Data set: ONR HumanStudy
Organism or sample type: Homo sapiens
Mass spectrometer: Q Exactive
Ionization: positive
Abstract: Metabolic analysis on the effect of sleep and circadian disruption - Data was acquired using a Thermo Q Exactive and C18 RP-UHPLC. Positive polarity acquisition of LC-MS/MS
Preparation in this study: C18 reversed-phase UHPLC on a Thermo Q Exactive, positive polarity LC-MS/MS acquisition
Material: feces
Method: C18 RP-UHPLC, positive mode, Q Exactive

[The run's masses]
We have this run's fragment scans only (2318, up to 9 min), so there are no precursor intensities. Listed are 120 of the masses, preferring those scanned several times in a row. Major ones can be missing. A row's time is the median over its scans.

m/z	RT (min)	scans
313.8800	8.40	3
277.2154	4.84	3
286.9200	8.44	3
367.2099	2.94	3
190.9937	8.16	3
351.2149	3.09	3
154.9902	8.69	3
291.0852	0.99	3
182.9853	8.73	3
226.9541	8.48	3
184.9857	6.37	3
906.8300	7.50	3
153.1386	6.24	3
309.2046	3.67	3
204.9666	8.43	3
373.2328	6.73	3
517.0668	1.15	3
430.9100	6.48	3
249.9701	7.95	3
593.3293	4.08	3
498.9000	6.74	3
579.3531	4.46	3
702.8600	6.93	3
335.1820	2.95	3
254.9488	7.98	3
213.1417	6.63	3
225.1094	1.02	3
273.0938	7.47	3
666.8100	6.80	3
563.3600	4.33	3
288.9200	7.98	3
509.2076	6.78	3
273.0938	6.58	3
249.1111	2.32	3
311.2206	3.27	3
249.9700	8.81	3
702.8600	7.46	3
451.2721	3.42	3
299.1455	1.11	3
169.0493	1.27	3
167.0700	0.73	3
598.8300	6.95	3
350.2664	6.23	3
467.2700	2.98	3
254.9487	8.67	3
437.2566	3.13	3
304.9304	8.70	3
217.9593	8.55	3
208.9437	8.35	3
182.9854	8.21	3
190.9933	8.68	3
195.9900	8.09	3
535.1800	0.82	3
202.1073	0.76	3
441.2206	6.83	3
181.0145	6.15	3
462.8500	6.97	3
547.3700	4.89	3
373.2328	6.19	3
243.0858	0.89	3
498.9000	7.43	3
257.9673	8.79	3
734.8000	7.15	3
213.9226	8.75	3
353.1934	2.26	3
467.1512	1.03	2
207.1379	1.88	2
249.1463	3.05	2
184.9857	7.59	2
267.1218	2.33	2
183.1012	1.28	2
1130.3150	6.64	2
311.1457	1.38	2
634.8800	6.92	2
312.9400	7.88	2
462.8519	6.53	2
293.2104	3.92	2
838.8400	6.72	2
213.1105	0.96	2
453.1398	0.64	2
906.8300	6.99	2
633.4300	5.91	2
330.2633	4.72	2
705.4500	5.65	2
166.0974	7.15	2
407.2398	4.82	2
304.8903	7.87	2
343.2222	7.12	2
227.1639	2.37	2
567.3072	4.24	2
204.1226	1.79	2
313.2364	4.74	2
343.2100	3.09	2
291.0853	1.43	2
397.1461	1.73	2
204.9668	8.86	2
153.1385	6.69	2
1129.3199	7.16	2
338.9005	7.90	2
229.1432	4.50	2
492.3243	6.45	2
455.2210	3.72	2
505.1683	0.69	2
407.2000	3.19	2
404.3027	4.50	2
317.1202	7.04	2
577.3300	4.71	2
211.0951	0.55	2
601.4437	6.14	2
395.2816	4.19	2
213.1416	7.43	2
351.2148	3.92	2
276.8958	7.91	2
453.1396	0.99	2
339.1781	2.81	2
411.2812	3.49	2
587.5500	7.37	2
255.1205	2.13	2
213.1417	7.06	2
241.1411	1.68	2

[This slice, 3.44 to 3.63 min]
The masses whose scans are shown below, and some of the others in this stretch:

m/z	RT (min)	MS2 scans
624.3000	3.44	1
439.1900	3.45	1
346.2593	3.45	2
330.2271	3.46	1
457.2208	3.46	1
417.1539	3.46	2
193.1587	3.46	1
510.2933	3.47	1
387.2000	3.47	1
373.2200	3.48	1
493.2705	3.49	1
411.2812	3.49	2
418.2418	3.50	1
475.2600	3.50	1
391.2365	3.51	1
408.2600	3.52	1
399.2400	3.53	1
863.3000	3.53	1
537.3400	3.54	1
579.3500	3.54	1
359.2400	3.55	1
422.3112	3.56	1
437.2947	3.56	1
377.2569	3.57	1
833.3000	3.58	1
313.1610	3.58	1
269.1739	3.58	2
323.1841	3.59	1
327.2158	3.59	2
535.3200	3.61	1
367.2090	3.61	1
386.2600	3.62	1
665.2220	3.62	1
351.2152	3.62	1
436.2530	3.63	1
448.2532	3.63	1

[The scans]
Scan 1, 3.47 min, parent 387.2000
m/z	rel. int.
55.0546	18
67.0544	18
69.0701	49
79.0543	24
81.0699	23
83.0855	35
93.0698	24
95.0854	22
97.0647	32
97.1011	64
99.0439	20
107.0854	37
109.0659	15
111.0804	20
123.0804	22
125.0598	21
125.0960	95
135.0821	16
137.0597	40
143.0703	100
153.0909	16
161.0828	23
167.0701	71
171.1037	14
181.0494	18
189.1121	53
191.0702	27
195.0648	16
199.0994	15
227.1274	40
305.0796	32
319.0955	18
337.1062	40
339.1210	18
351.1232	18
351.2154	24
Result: Likely formula C19H30O8 ([M+H]+, ion C19H31O8+). This scan alone may not settle the call.

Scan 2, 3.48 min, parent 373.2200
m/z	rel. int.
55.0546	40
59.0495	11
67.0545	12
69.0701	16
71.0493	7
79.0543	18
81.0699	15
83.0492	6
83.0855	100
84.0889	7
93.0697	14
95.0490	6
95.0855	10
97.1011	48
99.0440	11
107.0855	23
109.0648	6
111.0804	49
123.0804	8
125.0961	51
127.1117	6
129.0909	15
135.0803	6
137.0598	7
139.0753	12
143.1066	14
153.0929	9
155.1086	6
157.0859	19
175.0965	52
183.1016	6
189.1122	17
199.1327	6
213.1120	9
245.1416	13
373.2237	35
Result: Assigned ions: 175.0965 C8H15O4+, 111.0804 C7H11O+, 97.1011 C7H13+, 83.0855 C6H11+. Best ion formula, uncertain: C19H33O7+.

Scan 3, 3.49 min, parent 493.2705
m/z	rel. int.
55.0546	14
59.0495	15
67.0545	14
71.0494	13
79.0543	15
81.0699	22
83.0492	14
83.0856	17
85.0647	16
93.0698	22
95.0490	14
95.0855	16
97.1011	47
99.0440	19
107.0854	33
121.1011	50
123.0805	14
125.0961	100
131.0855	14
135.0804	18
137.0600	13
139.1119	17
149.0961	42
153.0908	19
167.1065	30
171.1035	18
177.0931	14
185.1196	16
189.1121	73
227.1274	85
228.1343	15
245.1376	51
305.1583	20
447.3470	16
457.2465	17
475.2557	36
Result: Low-mass fragments fit 107.0854 C8H11+, 97.1011 C7H13+, 93.0698 C7H9+, 83.0856 C6H11+, 81.0699 C6H9+. No formula scored well. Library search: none.

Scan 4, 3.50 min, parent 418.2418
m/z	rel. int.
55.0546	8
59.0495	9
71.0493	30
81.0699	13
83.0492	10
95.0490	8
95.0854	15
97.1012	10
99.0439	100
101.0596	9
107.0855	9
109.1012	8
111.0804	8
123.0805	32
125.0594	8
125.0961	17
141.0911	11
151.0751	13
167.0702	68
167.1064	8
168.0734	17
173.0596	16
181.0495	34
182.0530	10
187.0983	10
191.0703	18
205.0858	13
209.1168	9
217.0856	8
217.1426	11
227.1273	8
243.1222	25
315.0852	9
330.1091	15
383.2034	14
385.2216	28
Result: Precursor loses H2O + NH3 to 383.2034. Likely formula C20H32O8 ([M+NH4]+, ion C20H36NO8+). This scan alone may not settle the call.

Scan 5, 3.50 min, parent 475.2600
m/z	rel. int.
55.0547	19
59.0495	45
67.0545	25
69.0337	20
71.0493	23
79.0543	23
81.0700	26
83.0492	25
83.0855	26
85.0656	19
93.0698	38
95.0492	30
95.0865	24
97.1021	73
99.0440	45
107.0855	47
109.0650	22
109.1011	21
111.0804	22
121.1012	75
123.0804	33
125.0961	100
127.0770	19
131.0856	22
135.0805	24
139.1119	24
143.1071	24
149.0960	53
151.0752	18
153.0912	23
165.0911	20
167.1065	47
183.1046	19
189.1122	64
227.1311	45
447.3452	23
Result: Low-mass fragments fit 107.0855 C8H11+, 97.1021 C7H13+, 93.0698 C7H9+, 81.0700 C6H9+, 59.0495 C3H7O+. No formula scored well. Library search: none.

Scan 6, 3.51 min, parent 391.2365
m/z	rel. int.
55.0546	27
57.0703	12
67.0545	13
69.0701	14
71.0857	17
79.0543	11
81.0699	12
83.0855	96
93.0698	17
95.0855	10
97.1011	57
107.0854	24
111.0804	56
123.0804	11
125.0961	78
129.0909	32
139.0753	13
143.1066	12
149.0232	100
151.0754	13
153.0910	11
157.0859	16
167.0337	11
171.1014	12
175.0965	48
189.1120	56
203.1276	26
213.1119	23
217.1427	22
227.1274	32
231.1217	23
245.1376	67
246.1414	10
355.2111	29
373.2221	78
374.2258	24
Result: Low-mass fragments fit 107.0854 C8H11+, 97.1011 C7H13+, 93.0698 C7H9+, 83.0855 C6H11+, 55.0546 C4H7+. No formula scored well. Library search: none.

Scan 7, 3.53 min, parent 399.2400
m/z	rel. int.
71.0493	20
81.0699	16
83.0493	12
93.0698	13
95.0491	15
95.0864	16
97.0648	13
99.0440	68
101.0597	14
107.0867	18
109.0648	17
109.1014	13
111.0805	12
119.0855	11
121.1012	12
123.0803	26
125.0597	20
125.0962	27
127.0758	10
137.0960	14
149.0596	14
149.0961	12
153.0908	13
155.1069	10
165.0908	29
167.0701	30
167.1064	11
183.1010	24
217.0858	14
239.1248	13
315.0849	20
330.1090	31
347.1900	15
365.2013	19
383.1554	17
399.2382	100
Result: Low-mass fragments fit 109.1014 C8H13+, 107.0867 C8H11+, 95.0864 C7H11+, 93.0698 C7H9+, 81.0699 C6H9+. No formula scored well. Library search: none.

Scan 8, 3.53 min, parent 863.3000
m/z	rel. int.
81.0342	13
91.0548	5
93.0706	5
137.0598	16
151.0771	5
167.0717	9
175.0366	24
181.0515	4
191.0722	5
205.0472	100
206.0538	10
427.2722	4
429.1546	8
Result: Low-mass fragments fit 93.0706 C7H9+, 81.0342 C5H5O+. No formula scored well. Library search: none.

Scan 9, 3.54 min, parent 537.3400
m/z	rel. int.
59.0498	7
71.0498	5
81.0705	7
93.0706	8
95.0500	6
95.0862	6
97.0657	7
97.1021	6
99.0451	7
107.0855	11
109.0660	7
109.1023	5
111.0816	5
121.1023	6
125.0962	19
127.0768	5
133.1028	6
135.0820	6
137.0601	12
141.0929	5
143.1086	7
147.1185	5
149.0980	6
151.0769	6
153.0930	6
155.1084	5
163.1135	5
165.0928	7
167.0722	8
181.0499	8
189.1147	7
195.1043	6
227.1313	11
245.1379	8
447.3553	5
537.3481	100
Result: Low-mass fragments fit 107.0855 C8H11+, 99.0451 C5H7O2+, 97.0657 C6H9O+, 93.0706 C7H9+, 59.0498 C3H7O+. No formula scored well. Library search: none.

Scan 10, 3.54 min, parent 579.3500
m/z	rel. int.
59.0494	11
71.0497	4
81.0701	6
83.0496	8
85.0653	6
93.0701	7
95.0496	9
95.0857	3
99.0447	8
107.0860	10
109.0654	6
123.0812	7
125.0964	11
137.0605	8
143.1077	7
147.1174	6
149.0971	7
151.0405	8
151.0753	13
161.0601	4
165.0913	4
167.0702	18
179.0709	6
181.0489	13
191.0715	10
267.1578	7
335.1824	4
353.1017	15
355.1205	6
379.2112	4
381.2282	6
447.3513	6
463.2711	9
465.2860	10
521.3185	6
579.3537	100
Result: Low-mass fragments fit 143.1077 C8H15O2+, 107.0860 C8H11+, 99.0447 C5H7O2+, 95.0496 C6H7O+, 59.0494 C3H7O+. No formula scored well. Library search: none.

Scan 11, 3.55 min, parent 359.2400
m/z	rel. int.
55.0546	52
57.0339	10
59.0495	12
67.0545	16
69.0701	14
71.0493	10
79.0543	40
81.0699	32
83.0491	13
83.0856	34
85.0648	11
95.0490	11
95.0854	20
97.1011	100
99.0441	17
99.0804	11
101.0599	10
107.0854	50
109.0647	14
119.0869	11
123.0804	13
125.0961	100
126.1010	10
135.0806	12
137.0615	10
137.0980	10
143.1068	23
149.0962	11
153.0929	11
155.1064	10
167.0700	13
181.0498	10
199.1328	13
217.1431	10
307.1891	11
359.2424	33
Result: Low-mass fragments fit 107.0854 C8H11+, 97.1011 C7H13+, 83.0856 C6H11+, 79.0543 C6H7+, 55.0546 C4H7+. Ranked ion formulas (unconfirmed): C19H35O6+, score 0.33. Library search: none.

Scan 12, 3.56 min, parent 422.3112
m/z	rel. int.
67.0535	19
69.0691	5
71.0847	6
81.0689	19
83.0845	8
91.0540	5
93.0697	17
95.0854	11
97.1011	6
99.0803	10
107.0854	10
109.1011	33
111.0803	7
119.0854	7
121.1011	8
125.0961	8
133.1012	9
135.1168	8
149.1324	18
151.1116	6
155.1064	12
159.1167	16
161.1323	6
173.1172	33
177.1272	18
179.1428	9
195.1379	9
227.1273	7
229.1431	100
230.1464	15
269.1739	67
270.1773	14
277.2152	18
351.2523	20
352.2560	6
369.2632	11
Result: Peaks explained: 351.2523 C21H35O4+, 229.1431 C12H21O4+, 173.1172 C9H17O3+, 109.1011 C8H13+. Likely the lipid MG 18:1;O3 (C21H40O7, [M+NH4]+).

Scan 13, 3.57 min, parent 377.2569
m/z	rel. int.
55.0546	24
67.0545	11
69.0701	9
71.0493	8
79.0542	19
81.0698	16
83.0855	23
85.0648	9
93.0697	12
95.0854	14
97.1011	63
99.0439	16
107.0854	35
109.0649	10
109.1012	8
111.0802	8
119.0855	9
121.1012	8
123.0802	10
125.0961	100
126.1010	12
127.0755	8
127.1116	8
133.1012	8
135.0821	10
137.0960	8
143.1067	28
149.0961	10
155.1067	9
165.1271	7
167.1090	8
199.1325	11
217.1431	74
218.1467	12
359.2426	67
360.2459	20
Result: Low-mass fragments fit 107.0854 C8H11+, 97.1011 C7H13+, 83.0855 C6H11+, 79.0542 C6H7+, 55.0546 C4H7+. Ranked ion formulas (unconfirmed): C20H33N4O3+, score 0.34. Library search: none.

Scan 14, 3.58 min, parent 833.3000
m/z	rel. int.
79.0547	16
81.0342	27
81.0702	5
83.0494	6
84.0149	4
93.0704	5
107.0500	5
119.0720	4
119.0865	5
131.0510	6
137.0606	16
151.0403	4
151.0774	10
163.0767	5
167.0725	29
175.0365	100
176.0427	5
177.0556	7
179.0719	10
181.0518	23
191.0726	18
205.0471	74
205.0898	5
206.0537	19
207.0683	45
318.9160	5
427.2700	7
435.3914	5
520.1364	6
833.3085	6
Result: Tentatively COc1cc(C(O)C(CO)Oc2c(OC)cc(C3OCC4C(c5cc(OC)c(OC(CO)C(O)c6ccc(O)c(OC)c6)c(OC)c5)OCC34)cc2OC)ccc1O or a related isomer (C42H50O16, [M+Na]+). This ion alone may not settle the call.

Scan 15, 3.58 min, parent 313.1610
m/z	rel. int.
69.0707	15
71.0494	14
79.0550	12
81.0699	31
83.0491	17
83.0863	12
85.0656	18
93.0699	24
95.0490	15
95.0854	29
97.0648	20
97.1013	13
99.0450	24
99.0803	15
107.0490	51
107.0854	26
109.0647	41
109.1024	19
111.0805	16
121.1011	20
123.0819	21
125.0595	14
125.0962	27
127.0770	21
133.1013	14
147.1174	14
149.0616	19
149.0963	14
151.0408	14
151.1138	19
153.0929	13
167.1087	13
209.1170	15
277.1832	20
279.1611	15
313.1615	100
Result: Precursor loses HCl to 277.1832. Low-mass fragments fit 107.0854 C8H11+, 99.0450 C5H7O2+, 95.0854 C7H11+, 93.0699 C7H9+, 81.0699 C6H9+. No formula scored well. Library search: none.

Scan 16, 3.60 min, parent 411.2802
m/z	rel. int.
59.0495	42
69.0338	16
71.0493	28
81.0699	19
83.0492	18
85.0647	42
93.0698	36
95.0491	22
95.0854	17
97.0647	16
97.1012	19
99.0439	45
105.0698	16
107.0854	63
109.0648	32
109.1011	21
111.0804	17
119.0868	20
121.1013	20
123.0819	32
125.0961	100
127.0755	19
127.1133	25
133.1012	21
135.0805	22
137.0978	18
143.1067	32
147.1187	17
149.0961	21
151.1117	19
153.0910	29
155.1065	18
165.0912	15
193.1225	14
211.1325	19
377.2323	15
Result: Low-mass fragments fit 133.1012 C10H13+, 109.1011 C8H13+, 107.0854 C8H11+, 93.0698 C7H9+, 59.0495 C3H7O+. No formula scored well. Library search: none.

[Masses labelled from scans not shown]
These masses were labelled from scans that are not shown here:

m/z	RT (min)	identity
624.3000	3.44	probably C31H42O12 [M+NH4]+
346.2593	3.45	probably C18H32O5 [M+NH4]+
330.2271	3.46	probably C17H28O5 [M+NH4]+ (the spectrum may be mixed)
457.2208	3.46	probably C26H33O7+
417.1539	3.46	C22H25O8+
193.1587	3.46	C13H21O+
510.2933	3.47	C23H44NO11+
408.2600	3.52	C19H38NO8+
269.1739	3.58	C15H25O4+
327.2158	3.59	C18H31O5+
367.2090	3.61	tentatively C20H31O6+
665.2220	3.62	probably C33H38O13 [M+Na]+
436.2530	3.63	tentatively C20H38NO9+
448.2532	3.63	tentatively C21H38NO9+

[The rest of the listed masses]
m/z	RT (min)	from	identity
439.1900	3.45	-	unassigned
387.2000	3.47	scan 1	probably C19H30O8 [M+H]+
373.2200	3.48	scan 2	tentatively C19H33O7+
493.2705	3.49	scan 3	unassigned
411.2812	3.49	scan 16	unassigned
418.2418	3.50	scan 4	probably C20H32O8 [M+NH4]+
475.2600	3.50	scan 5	unassigned
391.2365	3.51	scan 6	unassigned
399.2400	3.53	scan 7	unassigned
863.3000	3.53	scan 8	unassigned
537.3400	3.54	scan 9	unassigned
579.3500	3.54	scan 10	unassigned
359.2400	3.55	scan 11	unassigned
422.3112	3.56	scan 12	likely MG 18:1;O3, C21H40O7 [M+NH4]+
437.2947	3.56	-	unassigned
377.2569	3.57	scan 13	unassigned
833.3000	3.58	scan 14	tentatively COc1cc(C(O)C(CO)Oc2c(OC)cc(C3OCC4C(c5cc(OC)c(OC(CO)C(O)c6ccc(O)c(OC)c6)c(OC)c5)OCC34)cc2OC)ccc1O or an isomer, C42H50O16 [M+Na]+
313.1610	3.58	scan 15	unassigned
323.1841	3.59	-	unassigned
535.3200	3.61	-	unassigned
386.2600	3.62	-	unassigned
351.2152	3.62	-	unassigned